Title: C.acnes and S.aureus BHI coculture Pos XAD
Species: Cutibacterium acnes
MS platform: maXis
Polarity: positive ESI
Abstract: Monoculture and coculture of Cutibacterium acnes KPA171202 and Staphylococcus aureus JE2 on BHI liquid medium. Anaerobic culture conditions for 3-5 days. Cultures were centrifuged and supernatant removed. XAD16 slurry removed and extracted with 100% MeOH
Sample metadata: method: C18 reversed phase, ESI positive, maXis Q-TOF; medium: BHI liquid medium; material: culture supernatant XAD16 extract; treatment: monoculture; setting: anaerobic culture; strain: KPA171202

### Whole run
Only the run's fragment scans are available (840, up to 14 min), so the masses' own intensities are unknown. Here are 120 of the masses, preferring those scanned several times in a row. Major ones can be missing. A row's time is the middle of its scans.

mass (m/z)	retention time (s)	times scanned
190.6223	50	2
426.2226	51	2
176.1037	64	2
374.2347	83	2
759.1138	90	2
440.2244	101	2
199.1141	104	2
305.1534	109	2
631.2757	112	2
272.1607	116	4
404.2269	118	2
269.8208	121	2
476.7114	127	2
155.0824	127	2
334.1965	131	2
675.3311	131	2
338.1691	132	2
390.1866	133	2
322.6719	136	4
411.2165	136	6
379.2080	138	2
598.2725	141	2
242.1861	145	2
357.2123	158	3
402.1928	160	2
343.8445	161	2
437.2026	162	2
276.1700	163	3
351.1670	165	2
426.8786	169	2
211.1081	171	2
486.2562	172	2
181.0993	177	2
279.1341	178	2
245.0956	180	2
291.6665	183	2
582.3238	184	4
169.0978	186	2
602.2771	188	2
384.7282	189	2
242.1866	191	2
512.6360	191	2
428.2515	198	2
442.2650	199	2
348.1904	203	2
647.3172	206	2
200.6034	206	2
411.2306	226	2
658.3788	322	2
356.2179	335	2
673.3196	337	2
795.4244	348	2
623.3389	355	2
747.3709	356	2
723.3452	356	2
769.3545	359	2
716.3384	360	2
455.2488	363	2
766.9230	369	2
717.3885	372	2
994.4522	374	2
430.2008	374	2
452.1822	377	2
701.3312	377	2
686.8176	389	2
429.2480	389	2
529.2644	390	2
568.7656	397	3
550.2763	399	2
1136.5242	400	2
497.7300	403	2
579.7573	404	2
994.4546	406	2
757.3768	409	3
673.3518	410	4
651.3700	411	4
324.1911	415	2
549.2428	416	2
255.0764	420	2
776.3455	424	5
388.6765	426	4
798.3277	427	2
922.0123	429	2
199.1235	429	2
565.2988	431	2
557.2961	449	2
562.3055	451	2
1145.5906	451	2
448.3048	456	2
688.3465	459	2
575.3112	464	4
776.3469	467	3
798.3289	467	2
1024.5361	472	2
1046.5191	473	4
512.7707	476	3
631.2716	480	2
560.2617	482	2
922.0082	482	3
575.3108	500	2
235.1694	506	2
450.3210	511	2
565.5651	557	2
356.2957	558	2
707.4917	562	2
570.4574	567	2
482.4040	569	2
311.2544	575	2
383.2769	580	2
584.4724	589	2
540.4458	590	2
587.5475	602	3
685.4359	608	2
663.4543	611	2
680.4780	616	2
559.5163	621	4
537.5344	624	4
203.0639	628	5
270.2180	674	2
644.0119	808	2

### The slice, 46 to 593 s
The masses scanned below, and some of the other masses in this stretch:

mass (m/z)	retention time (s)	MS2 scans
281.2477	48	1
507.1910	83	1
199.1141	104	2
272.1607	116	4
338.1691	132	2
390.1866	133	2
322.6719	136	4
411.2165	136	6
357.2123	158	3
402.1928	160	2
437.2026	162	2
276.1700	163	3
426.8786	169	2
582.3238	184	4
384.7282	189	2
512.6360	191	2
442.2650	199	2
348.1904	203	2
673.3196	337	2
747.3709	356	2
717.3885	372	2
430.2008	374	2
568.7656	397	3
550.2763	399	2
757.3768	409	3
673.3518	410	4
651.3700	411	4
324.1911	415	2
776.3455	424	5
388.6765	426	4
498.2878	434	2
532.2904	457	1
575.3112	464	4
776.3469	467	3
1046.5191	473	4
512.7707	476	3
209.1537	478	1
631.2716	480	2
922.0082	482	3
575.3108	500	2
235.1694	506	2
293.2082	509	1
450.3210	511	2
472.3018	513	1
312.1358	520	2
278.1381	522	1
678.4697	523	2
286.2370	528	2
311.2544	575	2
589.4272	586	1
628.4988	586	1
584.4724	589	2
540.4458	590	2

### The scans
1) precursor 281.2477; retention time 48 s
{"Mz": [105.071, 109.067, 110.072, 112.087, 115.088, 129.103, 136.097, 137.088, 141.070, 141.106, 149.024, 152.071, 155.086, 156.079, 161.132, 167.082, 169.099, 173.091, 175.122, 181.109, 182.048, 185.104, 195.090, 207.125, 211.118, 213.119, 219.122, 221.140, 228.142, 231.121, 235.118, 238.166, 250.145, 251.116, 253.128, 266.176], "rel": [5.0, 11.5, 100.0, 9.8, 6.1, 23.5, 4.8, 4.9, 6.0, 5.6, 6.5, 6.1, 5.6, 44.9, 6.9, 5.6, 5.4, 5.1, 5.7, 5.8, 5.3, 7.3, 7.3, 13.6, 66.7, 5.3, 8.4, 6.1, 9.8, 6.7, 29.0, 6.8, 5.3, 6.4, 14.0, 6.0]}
Formula: undetermined. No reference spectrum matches.

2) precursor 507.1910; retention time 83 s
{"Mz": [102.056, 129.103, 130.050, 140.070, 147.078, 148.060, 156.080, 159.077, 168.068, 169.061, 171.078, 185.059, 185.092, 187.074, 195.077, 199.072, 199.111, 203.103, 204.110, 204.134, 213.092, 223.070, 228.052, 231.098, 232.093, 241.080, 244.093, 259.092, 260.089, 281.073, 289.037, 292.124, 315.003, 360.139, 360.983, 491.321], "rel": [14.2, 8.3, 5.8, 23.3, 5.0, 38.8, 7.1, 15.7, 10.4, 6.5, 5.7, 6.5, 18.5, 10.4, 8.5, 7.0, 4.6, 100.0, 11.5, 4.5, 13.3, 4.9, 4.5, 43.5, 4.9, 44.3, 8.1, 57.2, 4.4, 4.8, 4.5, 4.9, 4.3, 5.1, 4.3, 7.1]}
C19H31N4O12+; most likely C19H30N4O12 as [M+H]+. No structure assigned. (p = 0.86).
Assigned peaks:
- 360.139: C14H22N3O8+ (C5H9NO4 lost)
- 281.073: C7H13N4O8+
- 260.089: C9H14N3O6+
- 259.092: C10H15N2O6+
- 244.093: C9H14N3O5+
- 232.093: C8H14N3O5+
- 231.098: C9H15N2O5+
- 213.092: C14H13O2+
- 204.134: C8H18N3O3+
- 203.103: C8H15N2O4+
- 199.111: C14H15O+
- 199.072: C8H11N2O4+
- 195.077: C9H11N2O3+
- 187.074: C10H9N3O+•
- 185.092: C8H13N2O3+
- 185.059: C12H9O2+
- 169.061: C7H9N2O3+
- 168.068: C11H8N2+•
- 159.077: C6H11N2O3+
- 156.080: C11H10N+
- 140.070: C5H8N4O+•
- 130.050: C5H8NO3+
- 129.103: C6H13N2O+
- 102.056: C4H8NO2+
Chance of each structure for C19H30N4O12 [M+H]+:
- 13% CC(O)C(N)C(=O)NC(CCC(=O)O)C(=O)NC(CCC(=O)O)C(=O)NC(CCC(=O)O)C(=O)O (in silico)
- 87% something else

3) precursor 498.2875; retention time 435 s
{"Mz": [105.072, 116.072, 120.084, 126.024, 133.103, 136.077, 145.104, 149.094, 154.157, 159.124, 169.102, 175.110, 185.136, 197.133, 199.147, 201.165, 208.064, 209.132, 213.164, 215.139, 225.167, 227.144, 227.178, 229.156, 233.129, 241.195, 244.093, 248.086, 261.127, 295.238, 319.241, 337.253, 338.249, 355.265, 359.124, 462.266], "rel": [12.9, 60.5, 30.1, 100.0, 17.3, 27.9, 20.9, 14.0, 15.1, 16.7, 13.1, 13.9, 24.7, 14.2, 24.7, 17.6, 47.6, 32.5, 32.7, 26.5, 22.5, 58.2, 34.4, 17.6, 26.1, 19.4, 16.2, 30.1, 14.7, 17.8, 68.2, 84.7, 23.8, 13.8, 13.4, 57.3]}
Ion formula C26H44NO6S+; adduct and structure open. (p = 1.00). Likely class: Steroids and steroid derivatives.
Assigned peaks:
- 462.266: C26H40NO4S+ (2 H2O lost)
- 355.265: C21H39O2S+ (C5H5NO4 lost)
- 338.249: C23H32NO+
- 337.253: C24H33O+
- 319.241: C24H31+
- 261.127: C19H17O+
- 248.086: C14H16O2S+•
- 244.093: C15H16OS+•
- 241.195: C18H25+
- 227.144: C16H19O+
- 225.167: C14H25S+
- 213.164: C16H21+
- 209.132: C16H17+
- 208.064: C7H14NO4S+
- 197.133: C15H17+
- 185.136: C11H21S+
- 169.102: C13H13+
- 145.104: C8H17S+
- 136.077: C8H10NO+
- 120.084: C5H14NS+

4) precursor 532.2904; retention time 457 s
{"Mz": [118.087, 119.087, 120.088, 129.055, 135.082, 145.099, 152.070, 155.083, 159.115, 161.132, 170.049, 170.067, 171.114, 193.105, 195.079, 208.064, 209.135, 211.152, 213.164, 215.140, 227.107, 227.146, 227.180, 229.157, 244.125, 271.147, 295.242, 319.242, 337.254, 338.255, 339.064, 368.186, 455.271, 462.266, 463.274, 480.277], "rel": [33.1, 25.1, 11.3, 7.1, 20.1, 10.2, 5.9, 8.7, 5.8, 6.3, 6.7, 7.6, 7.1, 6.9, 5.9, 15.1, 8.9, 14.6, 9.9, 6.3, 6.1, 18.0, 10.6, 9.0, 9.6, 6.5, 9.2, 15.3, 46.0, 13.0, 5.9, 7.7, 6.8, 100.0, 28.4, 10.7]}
Fragments with one fitting formula: 129.055 C6H9O3+, 118.087 C5H12NO2+. Formula: undetermined. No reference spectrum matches.

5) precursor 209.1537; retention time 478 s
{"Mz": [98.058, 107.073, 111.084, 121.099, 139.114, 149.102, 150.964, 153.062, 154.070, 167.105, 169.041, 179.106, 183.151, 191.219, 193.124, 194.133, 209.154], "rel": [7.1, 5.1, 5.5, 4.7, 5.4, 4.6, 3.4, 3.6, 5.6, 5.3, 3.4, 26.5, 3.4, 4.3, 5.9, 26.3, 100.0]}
Ion formula C13H21O2+; adduct and structure open. This scan alone may not settle the call.

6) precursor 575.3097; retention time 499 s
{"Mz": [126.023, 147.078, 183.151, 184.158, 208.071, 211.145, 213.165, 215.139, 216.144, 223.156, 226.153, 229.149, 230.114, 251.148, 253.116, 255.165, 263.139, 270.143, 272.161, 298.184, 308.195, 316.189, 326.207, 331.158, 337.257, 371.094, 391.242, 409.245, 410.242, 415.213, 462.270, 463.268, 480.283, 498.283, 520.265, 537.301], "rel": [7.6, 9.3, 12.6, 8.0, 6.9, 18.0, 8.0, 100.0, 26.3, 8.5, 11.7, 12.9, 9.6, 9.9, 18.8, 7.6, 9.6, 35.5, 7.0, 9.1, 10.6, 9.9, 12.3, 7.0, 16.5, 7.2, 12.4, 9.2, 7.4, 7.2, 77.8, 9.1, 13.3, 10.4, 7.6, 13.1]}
Formula: undetermined. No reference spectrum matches.

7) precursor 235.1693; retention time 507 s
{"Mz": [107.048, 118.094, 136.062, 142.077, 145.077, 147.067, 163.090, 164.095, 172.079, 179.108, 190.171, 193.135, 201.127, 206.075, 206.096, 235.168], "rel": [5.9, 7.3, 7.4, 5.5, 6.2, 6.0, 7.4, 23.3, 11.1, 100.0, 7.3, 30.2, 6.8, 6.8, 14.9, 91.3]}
Tentative composition C15H23O2+. This scan alone may not settle the call.

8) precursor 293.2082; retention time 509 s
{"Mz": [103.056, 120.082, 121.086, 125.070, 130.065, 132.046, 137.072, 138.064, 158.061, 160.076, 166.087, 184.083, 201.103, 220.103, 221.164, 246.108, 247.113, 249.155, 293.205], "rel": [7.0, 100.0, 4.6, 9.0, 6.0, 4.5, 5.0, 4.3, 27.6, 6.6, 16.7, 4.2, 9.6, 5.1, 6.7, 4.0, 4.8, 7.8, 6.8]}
Formula: undetermined. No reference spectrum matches.

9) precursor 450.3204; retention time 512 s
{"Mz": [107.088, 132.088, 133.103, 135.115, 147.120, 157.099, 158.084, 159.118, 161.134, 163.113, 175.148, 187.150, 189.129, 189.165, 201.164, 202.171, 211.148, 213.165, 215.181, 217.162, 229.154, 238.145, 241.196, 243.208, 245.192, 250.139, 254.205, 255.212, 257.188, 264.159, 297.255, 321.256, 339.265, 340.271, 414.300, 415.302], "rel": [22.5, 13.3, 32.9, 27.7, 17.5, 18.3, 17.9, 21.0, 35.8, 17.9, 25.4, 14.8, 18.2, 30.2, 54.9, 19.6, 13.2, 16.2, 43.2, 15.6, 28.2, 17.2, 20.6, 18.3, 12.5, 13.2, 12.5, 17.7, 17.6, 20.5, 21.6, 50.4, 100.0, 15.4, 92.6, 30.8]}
Neutral losses: 2 H2O to 414.300. Formula: undetermined. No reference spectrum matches.

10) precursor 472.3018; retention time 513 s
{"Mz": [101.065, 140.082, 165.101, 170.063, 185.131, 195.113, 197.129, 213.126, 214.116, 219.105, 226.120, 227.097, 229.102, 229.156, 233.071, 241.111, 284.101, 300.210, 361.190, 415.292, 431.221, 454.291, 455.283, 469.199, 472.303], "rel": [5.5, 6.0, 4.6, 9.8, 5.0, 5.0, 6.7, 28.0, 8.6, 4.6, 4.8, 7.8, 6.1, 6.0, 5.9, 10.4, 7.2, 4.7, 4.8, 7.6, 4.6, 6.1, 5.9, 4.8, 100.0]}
Tentative composition C26H43NNaO5+. This scan alone may not settle the call.

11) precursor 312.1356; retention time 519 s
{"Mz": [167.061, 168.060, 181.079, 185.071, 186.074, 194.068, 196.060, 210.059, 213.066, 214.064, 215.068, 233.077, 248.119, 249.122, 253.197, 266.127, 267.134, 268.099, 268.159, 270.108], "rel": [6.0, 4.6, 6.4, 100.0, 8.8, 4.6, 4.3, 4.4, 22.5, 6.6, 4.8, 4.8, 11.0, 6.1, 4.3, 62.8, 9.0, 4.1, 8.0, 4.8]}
C17H18N3O3+; most likely C17H17N3O3 as [M+H]+. No structure assigned. This scan alone may not settle the call. (p = 0.93).
Assigned peaks:
- 248.119: C16H14N3+ (CH2O2 + H2O lost)
- 213.066: C12H9N2O2+ (C5H9NO lost)
- 185.071: C11H9N2O+ (C6H9NO2 lost)
- 167.061: C11H7N2+ (C6H11NO3 lost)
Chance of each structure for C17H17N3O3 [M+H]+:
- 28% CC(C)C(NC(=O)c1cc2c(cn1)[nH]c1ccccc12)C(=O)O
- 8% CC(C)C(NC(=O)c1nccc2c1[nH]c1ccccc12)C(=O)O (in silico)
- 64% something else

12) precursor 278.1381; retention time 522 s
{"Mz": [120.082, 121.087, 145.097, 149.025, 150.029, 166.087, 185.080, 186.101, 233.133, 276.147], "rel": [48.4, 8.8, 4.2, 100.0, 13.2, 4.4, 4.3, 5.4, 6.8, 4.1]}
C15H20NO4+; most likely C15H19NO4 as [M+H]+. No structure assigned. This scan alone may not settle the call. (p = 0.82).
Assigned peaks:
- 185.080: C9H13O4+ (C6H7N lost)
- 166.087: C9H12NO2+ (C6H8O2 lost)
- 120.082: C8H10N+ (C7H10O4 lost)

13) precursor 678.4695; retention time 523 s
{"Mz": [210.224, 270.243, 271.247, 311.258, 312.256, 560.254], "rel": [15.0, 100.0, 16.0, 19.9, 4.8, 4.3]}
Tentative composition C35H69NO9P+. (p = 0.57). Likely class: Glycerophospholipids.
Assigned peaks:
- 311.258: C19H35O3+
- 270.243: C16H32NO2+

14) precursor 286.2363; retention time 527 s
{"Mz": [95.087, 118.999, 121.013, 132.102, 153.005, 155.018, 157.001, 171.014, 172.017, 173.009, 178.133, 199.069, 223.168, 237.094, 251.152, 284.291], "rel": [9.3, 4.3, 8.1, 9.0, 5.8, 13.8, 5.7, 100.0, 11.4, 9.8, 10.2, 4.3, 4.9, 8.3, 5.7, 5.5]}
Fragments with one fitting formula: 132.102 C6H14NO2+. Formula: undetermined. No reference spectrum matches.

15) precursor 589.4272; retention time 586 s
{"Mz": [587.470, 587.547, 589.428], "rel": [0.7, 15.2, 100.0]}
Tentative composition C30H62NaO9+. Another ion of the same compound would help confirm this.

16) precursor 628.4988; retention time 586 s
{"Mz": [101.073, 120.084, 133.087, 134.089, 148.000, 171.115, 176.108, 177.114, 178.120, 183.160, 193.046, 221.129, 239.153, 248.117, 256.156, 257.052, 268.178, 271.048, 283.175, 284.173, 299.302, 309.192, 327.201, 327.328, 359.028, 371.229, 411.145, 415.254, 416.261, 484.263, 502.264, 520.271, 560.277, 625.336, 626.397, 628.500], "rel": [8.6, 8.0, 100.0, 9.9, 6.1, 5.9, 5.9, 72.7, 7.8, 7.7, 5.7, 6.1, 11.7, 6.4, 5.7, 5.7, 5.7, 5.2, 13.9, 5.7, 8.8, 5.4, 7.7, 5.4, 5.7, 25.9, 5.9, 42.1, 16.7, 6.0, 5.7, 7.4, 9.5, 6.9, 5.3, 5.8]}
C32H70NO10+; most likely C32H66O10 as [M+NH4]+. No structure assigned.

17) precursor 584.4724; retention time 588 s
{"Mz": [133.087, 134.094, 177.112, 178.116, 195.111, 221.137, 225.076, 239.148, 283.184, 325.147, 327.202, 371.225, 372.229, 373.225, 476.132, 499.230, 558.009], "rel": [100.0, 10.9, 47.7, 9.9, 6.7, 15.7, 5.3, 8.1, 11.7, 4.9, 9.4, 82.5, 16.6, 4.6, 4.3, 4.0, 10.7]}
Tentatively CCCCCCCCCCCCCCOCCOCCOCCOCCOCCOCCOCCOCCO or a related isomer (C30H62O9, [M+NH4]+). This scan alone may not settle the call. (p = 0.60).
Assigned peaks:
- 327.202: C14H31O8+
- 239.148: C10H23O6+
- 177.112: C8H17O4+
- 133.087: C6H13O3+

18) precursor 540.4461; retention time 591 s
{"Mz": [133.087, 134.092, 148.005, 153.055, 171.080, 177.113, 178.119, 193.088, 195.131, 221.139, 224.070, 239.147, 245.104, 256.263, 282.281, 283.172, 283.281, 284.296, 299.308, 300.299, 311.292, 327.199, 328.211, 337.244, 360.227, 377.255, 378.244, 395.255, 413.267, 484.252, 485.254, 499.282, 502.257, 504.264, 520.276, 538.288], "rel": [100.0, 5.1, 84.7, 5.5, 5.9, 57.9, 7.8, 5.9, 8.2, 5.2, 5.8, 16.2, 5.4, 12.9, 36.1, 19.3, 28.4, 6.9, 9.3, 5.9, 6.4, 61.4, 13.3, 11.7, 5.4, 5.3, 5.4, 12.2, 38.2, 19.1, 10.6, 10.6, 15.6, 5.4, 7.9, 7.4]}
C28H62NO8+; most likely C28H58O8 as [M+NH4]+. No structure assigned.

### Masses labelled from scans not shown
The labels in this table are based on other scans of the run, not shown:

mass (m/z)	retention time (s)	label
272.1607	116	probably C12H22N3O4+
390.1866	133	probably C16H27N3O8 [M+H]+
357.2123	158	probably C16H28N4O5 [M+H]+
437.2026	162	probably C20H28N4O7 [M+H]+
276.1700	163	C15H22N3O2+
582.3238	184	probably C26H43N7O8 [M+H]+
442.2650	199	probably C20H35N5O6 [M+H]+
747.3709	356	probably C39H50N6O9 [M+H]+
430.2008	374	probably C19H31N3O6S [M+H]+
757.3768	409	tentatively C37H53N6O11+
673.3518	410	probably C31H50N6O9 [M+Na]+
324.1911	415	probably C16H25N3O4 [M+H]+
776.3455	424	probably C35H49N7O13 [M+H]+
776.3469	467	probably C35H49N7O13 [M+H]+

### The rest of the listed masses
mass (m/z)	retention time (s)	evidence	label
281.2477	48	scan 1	unassigned
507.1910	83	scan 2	probably C19H30N4O12 [M+H]+
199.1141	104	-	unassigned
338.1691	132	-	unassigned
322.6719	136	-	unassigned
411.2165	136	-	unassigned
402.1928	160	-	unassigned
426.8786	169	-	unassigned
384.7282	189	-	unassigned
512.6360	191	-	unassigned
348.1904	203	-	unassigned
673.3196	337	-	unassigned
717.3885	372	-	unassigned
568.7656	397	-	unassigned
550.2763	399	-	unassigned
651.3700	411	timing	probably [M+H]+ of the molecule that gives 673.3518 (C31H50N6O9)
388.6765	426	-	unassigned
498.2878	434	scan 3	C26H44NO6S+
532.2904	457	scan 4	unassigned
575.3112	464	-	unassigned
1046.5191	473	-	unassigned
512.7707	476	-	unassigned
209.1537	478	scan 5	probably C13H21O2+
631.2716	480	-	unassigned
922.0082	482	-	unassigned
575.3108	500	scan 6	unassigned
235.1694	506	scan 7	tentatively C15H23O2+
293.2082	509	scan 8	unassigned
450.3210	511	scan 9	unassigned
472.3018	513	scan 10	tentatively C26H43NNaO5+
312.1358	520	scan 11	probably C17H17N3O3 [M+H]+
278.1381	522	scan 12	probably C15H19NO4 [M+H]+
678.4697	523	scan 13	tentatively C35H69NO9P+
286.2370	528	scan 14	unassigned
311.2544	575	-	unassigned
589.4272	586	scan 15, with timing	probably [M+Na]+ of the molecule that gives 584.4724 (tentatively CCCCCCCCCCCCCCOCCOCCOCCOCCOCCOCCOCCOCCO or an isomer), usually a lab contaminant
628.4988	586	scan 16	probably C32H66O10 [M+NH4]+
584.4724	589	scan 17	tentatively CCCCCCCCCCCCCCOCCOCCOCCOCCOCCOCCOCCOCCO or an isomer, C30H62O9 [M+NH4]+, usually a lab contaminant
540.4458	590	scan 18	probably C28H58O8 [M+NH4]+

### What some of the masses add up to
- At 410 s, 2 masses probably come from one molecule, C31H50N6O9: 673.3518 [M+Na]+ and 651.3700 [M+H]+.
- At 589 s, 2 masses probably come from one molecule, tentatively CCCCCCCCCCCCCCOCCOCCOCCOCCOCCOCCOCCOCCO or an isomer (C30H62O9), usually a lab contaminant: 584.4724 [M+NH4]+ and 589.4272 [M+Na]+.